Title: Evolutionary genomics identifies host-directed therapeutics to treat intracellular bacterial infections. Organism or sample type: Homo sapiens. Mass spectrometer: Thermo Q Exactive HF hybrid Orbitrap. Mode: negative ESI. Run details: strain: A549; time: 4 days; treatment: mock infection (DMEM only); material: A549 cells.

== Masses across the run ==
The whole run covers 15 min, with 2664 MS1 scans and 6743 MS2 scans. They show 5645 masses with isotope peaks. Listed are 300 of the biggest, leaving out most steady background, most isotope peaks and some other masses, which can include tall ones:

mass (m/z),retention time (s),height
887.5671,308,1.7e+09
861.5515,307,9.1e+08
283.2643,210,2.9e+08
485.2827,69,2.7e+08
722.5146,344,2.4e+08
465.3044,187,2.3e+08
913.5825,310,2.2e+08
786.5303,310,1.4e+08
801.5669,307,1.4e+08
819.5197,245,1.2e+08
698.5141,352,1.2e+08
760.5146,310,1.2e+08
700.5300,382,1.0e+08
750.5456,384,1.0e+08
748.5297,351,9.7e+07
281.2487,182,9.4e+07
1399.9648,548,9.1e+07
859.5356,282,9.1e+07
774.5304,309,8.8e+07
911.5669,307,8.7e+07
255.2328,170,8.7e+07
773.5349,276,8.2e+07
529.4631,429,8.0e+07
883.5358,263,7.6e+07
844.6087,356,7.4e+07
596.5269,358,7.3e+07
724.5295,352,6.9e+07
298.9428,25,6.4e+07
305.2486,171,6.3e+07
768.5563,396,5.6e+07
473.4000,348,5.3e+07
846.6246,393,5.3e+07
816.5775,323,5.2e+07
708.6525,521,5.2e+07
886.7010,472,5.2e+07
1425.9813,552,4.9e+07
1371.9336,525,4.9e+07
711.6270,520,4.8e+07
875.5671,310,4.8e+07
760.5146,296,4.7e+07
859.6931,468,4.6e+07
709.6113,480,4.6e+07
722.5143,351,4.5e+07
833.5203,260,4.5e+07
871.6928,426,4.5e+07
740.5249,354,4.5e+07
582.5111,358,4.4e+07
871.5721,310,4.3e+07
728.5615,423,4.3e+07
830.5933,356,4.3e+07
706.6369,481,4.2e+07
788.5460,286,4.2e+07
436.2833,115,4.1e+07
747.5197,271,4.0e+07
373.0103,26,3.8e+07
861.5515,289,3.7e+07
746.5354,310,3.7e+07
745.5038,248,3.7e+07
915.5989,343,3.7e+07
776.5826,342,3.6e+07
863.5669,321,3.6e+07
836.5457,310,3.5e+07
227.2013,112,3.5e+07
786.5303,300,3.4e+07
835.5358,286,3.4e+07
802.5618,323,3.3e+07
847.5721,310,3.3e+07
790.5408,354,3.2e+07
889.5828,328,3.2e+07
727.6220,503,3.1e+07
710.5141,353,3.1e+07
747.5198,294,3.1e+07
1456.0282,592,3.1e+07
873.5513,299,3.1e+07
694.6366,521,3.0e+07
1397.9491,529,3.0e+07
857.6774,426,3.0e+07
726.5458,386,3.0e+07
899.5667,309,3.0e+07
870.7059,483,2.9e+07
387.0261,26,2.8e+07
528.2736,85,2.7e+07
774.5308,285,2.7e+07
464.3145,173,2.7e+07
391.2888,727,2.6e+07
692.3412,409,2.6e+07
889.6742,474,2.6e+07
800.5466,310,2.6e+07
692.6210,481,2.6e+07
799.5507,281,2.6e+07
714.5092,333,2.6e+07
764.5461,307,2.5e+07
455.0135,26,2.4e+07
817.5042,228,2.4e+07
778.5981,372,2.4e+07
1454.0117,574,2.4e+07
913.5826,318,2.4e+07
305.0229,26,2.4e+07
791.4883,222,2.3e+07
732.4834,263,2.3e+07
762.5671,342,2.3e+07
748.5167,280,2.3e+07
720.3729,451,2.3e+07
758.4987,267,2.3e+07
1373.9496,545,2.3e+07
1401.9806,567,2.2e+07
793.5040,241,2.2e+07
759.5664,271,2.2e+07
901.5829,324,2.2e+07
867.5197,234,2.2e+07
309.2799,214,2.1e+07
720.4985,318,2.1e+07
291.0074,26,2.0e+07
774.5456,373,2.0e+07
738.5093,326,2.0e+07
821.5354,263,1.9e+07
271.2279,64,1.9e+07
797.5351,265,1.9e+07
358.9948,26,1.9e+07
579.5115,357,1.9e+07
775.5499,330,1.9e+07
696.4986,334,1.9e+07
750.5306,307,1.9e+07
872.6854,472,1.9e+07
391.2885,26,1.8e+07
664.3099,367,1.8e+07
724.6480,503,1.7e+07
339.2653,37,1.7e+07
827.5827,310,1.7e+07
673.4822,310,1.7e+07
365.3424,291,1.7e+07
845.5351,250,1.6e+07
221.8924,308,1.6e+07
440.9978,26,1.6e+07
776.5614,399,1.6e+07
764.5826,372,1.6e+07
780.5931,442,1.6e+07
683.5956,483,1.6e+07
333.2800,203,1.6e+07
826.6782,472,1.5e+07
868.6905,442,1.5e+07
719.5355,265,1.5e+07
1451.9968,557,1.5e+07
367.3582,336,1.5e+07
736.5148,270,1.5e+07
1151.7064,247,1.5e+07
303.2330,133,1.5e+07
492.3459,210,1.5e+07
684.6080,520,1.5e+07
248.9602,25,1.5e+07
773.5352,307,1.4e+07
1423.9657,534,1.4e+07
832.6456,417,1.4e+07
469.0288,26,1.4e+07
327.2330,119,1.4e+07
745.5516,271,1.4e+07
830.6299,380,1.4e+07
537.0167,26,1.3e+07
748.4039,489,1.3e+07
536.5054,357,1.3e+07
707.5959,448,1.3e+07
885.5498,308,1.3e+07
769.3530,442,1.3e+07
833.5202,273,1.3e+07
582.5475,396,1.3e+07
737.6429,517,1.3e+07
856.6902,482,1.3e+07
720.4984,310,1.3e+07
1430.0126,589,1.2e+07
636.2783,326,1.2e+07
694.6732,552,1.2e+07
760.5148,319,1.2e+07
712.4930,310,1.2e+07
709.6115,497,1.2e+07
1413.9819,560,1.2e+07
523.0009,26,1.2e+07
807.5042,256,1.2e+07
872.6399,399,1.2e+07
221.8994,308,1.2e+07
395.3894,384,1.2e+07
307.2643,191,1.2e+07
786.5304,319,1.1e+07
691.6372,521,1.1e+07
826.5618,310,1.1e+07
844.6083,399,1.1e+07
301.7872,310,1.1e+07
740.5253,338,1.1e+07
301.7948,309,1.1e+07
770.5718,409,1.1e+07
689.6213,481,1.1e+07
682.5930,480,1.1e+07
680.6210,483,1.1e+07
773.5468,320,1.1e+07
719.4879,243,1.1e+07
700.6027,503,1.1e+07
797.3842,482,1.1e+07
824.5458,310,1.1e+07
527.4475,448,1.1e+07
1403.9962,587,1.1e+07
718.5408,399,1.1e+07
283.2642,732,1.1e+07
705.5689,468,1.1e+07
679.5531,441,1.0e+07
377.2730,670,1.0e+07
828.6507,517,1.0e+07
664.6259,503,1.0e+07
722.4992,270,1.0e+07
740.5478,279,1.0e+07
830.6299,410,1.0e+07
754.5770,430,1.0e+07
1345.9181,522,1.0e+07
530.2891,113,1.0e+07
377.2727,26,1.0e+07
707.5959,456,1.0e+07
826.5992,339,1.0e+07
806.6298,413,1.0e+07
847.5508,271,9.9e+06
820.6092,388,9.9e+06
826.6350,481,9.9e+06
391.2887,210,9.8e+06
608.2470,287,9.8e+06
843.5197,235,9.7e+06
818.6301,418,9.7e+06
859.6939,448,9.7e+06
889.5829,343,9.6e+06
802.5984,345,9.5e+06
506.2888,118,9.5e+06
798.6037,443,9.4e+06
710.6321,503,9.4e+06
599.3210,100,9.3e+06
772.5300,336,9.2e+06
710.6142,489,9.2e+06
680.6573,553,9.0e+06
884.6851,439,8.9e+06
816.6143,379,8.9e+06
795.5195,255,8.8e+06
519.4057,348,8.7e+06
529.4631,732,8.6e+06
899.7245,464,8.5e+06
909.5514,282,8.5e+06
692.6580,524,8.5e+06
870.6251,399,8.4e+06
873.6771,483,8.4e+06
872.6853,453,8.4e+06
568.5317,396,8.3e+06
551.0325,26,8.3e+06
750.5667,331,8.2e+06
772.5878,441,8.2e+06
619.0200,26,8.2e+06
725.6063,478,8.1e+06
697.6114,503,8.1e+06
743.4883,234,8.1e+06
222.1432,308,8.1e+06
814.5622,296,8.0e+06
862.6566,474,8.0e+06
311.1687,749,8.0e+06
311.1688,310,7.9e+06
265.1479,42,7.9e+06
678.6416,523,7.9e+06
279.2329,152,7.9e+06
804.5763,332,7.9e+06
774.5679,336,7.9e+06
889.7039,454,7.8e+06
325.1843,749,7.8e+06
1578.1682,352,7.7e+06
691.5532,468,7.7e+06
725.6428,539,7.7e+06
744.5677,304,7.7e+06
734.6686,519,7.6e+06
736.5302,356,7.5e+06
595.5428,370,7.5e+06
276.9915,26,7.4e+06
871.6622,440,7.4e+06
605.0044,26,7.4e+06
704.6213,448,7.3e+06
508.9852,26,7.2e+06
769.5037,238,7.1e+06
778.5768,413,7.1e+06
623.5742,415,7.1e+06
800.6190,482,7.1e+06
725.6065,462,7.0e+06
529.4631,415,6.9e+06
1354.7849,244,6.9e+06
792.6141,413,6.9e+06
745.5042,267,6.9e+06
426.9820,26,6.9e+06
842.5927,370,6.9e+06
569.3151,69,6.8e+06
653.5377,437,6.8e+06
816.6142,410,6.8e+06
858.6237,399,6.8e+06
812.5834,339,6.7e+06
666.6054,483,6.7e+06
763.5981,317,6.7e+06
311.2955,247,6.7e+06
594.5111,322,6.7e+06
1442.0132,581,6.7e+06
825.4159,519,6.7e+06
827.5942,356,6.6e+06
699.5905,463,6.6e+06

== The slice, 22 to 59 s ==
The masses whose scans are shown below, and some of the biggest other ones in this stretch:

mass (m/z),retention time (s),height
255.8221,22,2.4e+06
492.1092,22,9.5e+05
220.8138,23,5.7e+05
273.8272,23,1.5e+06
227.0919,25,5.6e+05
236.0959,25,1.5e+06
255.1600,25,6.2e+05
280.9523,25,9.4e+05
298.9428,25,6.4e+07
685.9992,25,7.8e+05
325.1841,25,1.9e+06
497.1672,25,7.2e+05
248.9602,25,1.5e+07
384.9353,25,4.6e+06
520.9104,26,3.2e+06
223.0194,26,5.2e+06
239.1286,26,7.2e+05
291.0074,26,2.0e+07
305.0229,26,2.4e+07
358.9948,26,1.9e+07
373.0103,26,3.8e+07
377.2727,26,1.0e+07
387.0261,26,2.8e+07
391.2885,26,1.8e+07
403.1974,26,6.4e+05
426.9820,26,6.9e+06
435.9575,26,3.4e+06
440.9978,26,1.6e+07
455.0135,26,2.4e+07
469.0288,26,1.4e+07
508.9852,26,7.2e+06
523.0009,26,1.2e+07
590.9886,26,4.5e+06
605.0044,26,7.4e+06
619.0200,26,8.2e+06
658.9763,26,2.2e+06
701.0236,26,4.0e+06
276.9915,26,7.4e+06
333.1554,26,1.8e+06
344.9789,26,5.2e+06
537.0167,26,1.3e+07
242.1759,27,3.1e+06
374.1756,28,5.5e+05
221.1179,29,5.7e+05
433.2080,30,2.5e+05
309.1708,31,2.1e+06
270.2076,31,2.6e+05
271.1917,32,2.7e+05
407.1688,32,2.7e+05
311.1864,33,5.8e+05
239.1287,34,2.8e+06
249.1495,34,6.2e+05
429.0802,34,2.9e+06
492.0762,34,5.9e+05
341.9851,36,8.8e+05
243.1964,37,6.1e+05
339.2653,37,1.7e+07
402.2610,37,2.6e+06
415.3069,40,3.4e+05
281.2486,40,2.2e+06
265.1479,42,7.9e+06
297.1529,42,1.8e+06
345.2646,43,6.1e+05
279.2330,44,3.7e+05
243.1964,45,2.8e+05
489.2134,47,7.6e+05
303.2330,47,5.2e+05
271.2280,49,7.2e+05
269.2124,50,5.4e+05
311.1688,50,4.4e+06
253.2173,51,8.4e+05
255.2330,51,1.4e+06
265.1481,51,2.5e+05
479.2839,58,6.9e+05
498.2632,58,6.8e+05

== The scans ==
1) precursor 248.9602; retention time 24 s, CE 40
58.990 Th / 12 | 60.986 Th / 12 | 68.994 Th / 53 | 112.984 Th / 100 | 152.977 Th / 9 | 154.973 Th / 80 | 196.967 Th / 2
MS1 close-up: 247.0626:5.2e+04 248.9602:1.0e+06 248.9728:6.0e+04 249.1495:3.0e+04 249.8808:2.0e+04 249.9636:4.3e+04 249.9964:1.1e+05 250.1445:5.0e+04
Reads as inorganic or metal-containing ion.

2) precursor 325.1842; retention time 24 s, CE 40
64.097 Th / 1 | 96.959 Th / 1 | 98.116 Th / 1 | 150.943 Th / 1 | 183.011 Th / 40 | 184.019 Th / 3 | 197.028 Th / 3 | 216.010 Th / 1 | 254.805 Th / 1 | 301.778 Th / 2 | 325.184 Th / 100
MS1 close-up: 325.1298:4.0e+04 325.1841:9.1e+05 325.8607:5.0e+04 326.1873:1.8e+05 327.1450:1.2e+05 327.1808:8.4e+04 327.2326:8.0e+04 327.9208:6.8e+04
[M-H]- of C18H30O3S; a weak lead is 4-dodecan-6-ylbenzenesulfonic acid, CCCCCCC(CCCCC)c1ccc(S(=O)(=O)O)cc1 or something close to it. Class: Benzene and substituted derivatives.
Peak assignments: 325.184 C18H29O3S- (precursor); 197.028 C9H9O3S-; 183.011 C8H7O3S-

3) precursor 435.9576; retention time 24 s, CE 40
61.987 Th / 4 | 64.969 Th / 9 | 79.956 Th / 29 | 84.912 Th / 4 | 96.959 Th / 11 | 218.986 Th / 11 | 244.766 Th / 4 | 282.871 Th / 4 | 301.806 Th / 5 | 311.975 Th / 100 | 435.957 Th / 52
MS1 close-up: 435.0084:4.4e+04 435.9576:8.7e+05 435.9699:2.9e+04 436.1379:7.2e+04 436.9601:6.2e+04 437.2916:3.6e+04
Reads as inorganic or metal-containing ion.

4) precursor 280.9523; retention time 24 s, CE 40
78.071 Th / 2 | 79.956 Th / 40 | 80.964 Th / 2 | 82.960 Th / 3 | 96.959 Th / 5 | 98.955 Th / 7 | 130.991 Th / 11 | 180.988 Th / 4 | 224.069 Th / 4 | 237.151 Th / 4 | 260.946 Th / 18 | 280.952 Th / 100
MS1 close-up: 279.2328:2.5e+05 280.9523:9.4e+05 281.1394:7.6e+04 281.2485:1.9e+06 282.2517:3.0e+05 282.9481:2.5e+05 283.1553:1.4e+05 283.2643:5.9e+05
Reads as inorganic or metal-containing ion. The spectrum may be mixed.

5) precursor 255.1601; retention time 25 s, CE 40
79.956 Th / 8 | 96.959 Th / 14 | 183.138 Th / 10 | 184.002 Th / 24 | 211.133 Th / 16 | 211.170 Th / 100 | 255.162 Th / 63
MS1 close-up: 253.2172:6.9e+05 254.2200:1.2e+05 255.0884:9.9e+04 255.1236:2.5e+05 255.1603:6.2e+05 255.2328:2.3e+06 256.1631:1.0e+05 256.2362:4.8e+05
Ion formula probably C14H23O4-. This scan alone may not settle the call. The spectrum may be mixed.
Peak assignments: 255.162 C14H23O4- (precursor); 211.170 C13H23O2- (CO2 lost); 211.133 C12H19O3- (C2H4O lost); 183.138 C11H19O2- (C3H4O2 lost)

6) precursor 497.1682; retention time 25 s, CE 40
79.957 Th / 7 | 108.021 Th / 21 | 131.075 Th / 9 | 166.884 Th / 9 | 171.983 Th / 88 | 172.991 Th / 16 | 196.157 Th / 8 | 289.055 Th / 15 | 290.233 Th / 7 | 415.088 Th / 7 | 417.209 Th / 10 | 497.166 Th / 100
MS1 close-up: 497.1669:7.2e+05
C24H33O7S2-; most likely C24H34O7S2 as [M-H]-. No structure assigned. Class: Benzene and substituted derivatives.
Structure candidates for C24H34O7S2 [M-H]-, most likely first: 4-dodecyl-2-(4-sulfophenoxy)benzenesulfonic acid, CCCCCCCCCCCCc1ccc(S(=O)(=O)O)c(Oc2ccc(S(=O)(=O)O)cc2)c1 (22%); 2-dodecyl-4-(4-sulfophenoxy)benzenesulfonic acid, CCCCCCCCCCCCc1cc(Oc2ccc(S(=O)(=O)O)cc2)ccc1S(=O)(=O)O (7%); 2-dodecyl-6-(4-sulfophenoxy)benzenesulfonic acid, CCCCCCCCCCCCc1cccc(Oc2ccc(S(=O)(=O)O)cc2)c1S(=O)(=O)O (7%); 2-dodecyl-3-(2-sulfophenoxy)benzenesulfonic acid, CCCCCCCCCCCCc1c(Oc2ccccc2S(=O)(=O)O)cccc1S(=O)(=O)O (5%); 5-dodecyl-2-(4-sulfophenoxy)benzenesulfonic acid, CCCCCCCCCCCCc1ccc(Oc2ccc(S(=O)(=O)O)cc2)c(S(=O)(=O)O)c1 (4%); not listed (55%)
Peak assignments: 497.166 C24H33O7S2- (precursor); 417.209 C24H33O4S- (SO3 lost); 415.088 C18H23O7S2- (C6H10 lost); 172.991 C6H5O4S-; 171.983 C6H4O4S-•; 108.021 C6H4O2-•

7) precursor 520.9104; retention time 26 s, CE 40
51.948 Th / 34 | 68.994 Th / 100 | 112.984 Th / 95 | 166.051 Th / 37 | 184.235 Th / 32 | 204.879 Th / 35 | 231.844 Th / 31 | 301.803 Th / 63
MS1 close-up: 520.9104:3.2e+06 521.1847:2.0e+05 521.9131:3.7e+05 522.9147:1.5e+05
Reads as inorganic or metal-containing ion.

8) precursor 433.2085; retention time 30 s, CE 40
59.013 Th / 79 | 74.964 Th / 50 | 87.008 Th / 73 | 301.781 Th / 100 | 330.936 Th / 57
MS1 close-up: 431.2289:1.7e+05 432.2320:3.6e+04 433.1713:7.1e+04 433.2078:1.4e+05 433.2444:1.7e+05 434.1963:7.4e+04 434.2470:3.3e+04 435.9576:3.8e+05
Ion formula probably C20H33O10-. Much of the strong signal is not assigned to this ion. The spectrum may be mixed.

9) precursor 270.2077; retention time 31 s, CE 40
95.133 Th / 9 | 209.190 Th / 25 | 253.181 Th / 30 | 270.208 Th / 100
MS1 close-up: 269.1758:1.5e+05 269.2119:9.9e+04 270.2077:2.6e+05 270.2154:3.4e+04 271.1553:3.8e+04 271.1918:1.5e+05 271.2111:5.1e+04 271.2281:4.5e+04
Ion formula C15H28NO3-; adduct and structure open.
Peak assignments: 270.208 C15H28NO3- (precursor); 253.181 C15H25O3- (NH3 lost); 209.190 C14H25O- (CH3NO2 lost)

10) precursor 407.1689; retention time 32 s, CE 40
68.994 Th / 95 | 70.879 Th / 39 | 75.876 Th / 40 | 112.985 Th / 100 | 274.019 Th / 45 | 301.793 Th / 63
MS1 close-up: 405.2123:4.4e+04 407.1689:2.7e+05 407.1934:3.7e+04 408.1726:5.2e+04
Ion formula C19H26F3O6-; adduct and structure open. Another ion of the same compound would help confirm this.

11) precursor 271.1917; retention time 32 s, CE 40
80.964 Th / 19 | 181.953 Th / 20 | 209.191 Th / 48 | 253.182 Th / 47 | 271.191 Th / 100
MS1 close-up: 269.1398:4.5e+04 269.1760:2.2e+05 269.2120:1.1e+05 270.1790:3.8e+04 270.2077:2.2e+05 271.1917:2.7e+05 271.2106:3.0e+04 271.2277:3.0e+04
C15H27O4-; most likely C15H28O4 as [M-H]-. No structure assigned.

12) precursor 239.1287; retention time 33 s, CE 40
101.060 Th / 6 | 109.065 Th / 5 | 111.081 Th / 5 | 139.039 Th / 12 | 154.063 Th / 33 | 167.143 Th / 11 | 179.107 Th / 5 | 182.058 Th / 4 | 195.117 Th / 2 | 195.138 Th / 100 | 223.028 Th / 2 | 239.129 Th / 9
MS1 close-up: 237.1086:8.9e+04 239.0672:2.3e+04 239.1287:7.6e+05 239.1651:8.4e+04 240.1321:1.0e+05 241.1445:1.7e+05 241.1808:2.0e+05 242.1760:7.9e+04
C13H19O4-; most likely C13H20O4 as [M-H]-. No structure assigned.
Structure candidates for C13H20O4 [M-H]-, most likely first: CC(C)CC(=O)C1=C(O)C(CC(C)C)OC1=O (7%); CC(C)(C)C(=O)C1(O)OC(=O)C=C1C(C)(C)C (in silico) (7%); not listed (86%)
Peak assignments: 239.129 C13H19O4- (precursor); 195.138 C12H19O2- (CO2 lost); 179.107 C11H15O2- (C2H4O2 lost); 167.143 C11H19O- (C2O3 lost); 154.063 C8H10O3-•; 139.039 C7H7O3-; 111.081 C7H11O-; 109.065 C7H9O-

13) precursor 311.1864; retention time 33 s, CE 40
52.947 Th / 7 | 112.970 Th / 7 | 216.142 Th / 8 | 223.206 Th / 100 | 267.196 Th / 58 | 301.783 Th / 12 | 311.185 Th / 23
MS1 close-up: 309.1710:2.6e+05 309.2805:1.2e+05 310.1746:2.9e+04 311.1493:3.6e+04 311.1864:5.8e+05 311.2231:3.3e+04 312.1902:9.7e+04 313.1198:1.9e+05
Ion formula C17H27O5-; adduct and structure open.
Peak assignments: 311.185 C17H27O5- (precursor); 267.196 C16H27O3- (CO2 lost); 223.206 C15H27O- (C2O4 lost)

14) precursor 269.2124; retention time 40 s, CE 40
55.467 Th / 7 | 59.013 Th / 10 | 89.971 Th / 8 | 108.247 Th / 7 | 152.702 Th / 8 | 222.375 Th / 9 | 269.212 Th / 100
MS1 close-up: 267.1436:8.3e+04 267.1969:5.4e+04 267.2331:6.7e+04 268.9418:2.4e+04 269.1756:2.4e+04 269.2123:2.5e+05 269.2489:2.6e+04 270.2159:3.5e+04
Ion formula probably C16H29O3-. This scan alone may not settle the call.

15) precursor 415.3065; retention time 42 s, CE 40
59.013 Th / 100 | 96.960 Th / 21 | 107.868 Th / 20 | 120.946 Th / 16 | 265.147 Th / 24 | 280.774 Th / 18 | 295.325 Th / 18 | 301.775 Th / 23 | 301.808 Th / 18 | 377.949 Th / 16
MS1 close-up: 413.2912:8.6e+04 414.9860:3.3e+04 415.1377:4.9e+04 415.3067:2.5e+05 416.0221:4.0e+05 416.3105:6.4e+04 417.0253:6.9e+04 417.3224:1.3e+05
Ion formula probably C23H43O6-. This scan alone may not settle the call. Much of the strong signal is not assigned to this ion.

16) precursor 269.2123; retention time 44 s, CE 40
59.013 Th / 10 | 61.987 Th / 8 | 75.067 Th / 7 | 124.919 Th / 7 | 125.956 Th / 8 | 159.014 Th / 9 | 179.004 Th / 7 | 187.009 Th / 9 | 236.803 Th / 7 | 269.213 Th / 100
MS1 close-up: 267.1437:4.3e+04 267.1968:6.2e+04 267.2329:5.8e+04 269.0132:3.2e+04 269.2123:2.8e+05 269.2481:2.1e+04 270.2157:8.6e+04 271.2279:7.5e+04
Ion formula probably C16H29O3-. This scan alone may not settle the call.

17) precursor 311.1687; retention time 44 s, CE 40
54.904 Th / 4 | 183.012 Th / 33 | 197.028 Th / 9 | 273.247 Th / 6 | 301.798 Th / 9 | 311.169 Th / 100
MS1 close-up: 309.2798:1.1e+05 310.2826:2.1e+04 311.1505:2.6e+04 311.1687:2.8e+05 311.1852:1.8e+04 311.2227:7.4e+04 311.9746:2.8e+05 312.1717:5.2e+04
C17H27O3S-; most likely C17H28O3S as [M-H]-. No structure assigned. Class: Benzene and substituted derivatives. This scan alone may not settle the call.
Structure candidates for C17H28O3S [M-H]-, most likely first: 4-undecan-3-ylbenzenesulfonic acid, CCCCCCCCC(CC)c1ccc(S(=O)(=O)O)cc1 (12%); 4-undecan-6-ylbenzenesulfonic acid, CCCCCC(CCCCC)c1ccc(S(=O)(=O)O)cc1 (10%); C11-LAS, CCCCCCC(CCCC)c1ccc(S(=O)(=O)O)cc1 (6%); 4-undecan-2-ylbenzenesulfonic acid, CCCCCCCCCC(C)c1ccc(S(=O)(=O)O)cc1 (6%); not listed (66%)
Peak assignments: 311.169 C17H27O3S- (precursor); 197.028 C9H9O3S-; 183.012 C8H7O3S-

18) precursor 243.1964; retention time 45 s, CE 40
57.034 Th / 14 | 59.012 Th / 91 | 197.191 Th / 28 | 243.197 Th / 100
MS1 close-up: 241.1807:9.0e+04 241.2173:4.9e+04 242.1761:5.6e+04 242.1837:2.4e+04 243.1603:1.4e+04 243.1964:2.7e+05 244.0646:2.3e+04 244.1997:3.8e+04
Ion formula C14H27O3-; adduct and structure open. This scan alone may not settle the call.

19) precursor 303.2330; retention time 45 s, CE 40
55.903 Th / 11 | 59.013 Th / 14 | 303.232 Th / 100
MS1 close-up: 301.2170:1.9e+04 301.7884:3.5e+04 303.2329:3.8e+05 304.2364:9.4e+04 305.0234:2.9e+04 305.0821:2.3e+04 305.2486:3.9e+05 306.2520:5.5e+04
Ion formula probably C20H31O2-. This scan alone may not settle the call.

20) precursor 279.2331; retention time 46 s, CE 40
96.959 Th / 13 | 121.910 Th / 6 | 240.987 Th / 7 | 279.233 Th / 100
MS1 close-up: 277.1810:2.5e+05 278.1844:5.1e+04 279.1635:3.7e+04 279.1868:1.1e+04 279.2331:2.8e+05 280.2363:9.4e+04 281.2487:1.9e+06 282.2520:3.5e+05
Ion formula probably C18H31O2-. This scan alone may not settle the call.

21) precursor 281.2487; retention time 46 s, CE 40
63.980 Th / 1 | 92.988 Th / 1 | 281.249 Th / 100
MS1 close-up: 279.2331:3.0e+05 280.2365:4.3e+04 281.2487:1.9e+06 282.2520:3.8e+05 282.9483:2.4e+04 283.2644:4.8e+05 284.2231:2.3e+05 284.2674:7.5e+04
Ion formula probably C18H33O2-. This scan alone may not settle the call.

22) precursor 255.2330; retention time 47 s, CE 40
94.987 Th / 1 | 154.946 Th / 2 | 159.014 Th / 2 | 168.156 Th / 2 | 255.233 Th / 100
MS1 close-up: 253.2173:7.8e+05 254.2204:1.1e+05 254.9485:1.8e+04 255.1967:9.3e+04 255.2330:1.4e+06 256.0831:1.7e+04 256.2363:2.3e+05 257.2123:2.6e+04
Ion formula probably C16H31O2-. This scan alone may not settle the call.

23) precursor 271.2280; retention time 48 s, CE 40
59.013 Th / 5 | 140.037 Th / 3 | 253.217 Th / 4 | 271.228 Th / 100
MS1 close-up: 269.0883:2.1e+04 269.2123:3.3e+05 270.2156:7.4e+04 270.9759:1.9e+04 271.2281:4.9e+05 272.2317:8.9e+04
Ion formula probably C16H31O3-.

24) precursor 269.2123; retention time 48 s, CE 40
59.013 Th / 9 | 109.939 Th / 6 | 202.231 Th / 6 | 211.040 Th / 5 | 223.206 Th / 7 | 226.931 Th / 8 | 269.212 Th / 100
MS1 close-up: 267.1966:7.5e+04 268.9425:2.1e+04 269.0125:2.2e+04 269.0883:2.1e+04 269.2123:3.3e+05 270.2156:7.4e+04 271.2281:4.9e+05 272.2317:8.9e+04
Ion formula probably C16H29O3-. This scan alone may not settle the call.

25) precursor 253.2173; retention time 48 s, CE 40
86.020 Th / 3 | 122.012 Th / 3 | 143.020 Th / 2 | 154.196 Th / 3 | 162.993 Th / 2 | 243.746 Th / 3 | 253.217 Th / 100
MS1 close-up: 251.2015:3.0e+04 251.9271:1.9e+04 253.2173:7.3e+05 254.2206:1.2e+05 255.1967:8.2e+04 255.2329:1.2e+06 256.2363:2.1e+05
Ion formula probably C16H29O2-. This scan alone may not settle the call.

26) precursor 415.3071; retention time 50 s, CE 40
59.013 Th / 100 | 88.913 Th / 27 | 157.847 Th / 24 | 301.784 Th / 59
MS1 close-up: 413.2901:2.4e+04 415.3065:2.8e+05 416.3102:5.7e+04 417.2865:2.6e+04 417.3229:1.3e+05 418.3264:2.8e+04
Ion formula probably C23H43O6-. This scan alone may not settle the call. Much of the strong signal is not assigned to this ion.

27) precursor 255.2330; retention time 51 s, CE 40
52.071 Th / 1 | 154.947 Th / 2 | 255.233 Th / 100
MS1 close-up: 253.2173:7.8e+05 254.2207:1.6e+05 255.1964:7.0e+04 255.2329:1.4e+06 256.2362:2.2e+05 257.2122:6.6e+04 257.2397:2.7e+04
Ion formula probably C16H31O2-. This scan alone may not settle the call.

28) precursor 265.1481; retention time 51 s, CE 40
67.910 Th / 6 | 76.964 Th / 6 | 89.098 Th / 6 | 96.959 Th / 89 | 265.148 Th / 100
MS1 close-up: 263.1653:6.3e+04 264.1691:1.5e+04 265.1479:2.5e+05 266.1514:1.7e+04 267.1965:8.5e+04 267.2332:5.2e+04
Likely Dodecyl sulfate, CCCCCCCCCCCCOS(=O)(=O)O or a close isomer (C12H26O4S, [M-H]-). Class: Organic sulfuric acids and derivatives. This scan alone may not settle the call.
Peak assignments: 265.148 C12H25O4S- (precursor); 96.959 HO4S-

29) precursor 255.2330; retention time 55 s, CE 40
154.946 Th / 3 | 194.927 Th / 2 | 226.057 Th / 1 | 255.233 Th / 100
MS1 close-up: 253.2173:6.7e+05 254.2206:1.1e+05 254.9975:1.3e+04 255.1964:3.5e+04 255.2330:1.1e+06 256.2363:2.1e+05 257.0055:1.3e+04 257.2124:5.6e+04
Ion formula probably C16H31O2-. This scan alone may not settle the call.

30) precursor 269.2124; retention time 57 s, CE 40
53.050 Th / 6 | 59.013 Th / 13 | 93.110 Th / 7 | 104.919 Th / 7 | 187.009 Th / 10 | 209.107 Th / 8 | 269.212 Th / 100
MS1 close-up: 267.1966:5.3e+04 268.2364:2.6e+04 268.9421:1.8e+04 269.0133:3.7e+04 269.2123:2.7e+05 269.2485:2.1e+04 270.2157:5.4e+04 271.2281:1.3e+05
Ion formula probably C16H29O3-. This scan alone may not settle the call.

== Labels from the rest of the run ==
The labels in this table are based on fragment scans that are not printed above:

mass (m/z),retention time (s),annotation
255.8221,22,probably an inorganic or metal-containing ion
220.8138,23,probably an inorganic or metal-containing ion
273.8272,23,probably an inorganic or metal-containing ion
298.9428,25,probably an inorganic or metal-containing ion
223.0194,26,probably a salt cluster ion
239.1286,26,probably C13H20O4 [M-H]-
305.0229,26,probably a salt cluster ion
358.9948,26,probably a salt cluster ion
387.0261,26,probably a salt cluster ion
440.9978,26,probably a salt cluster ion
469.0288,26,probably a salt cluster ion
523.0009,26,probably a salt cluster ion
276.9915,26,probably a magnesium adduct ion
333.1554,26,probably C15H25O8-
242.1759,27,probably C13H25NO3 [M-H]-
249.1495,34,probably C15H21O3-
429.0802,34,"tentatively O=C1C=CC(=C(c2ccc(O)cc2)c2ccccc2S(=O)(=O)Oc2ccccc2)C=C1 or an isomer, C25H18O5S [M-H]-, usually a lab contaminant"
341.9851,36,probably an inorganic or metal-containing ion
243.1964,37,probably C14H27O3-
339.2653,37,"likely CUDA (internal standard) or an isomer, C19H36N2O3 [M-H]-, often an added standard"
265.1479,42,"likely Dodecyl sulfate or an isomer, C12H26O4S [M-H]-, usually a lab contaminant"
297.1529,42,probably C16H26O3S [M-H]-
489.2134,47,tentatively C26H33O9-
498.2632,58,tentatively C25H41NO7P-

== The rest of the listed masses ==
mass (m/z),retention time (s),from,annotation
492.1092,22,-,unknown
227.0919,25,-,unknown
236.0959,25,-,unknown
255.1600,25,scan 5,tentatively C14H23O4- (the spectrum may be mixed)
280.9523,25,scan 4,probably an inorganic or metal-containing ion
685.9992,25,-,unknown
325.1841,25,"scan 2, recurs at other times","tentatively 4-dodecan-6-ylbenzenesulfonic acid or an isomer, C18H30O3S [M-H]-, usually a lab contaminant (perhaps background, or a peak's tail)"
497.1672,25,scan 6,probably C24H34O7S2 [M-H]-
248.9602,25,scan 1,probably an inorganic or metal-containing ion
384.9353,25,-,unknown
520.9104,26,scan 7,probably an inorganic or metal-containing ion
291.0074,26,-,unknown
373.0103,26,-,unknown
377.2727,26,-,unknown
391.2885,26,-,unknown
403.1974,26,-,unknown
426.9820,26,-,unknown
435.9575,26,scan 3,probably an inorganic or metal-containing ion
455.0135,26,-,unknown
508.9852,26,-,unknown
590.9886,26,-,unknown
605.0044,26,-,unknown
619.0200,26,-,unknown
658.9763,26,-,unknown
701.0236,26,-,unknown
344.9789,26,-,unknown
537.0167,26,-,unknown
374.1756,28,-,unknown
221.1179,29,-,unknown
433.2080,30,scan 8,tentatively C20H33O10- (the spectrum may be mixed)
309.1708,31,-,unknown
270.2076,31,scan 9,C15H28NO3-
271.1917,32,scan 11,probably C15H28O4 [M-H]-
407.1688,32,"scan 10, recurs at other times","probably C19H26F3O6- (perhaps background, or a peak's tail)"
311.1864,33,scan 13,C17H27O5-
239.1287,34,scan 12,probably C13H20O4 [M-H]-
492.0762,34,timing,"probably [M+NO3]- of the molecule that gives 429.0802 (C25H18O5S), usually a lab contaminant"
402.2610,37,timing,"probably [M+NO3]- of the molecule that gives 339.2653 (likely CUDA (internal standard) or an isomer), often an added standard"
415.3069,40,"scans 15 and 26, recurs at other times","tentatively C23H43O6- (the spectrum may be mixed) (perhaps background, or a peak's tail)"
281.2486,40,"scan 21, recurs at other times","tentatively C18H33O2- (perhaps background, or a peak's tail)"
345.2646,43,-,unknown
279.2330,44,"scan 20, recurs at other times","tentatively C18H31O2- (perhaps background, or a peak's tail)"
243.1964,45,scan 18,probably C14H27O3-
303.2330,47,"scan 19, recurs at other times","tentatively C20H31O2- (perhaps background, or a peak's tail)"
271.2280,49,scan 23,tentatively C16H31O3-
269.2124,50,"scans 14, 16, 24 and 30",tentatively C16H29O3-
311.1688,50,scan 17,probably C17H28O3S [M-H]-
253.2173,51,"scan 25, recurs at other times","tentatively C16H29O2- (perhaps background, or a peak's tail)"
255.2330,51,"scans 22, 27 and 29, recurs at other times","tentatively C16H31O2- (perhaps background, or a peak's tail)"
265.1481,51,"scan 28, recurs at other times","likely Dodecyl sulfate or an isomer, C12H26O4S [M-H]-, usually a lab contaminant (perhaps background, or a peak's tail)"
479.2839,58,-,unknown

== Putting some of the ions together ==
- At 34 s, 2 masses probably come from one molecule, tentatively O=C1C=CC(=C(c2ccc(O)cc2)c2ccccc2S(=O)(=O)Oc2ccccc2)C=C1 or an isomer (C25H18O5S), usually a lab contaminant: 429.0802 [M-H]- and 492.0762 [M+NO3]-.
- At 37 s, 2 masses probably come from one molecule, likely CUDA (internal standard) or an isomer (C19H36N2O3), often an added standard: 339.2653 [M-H]- and 402.2610 [M+NO3]-.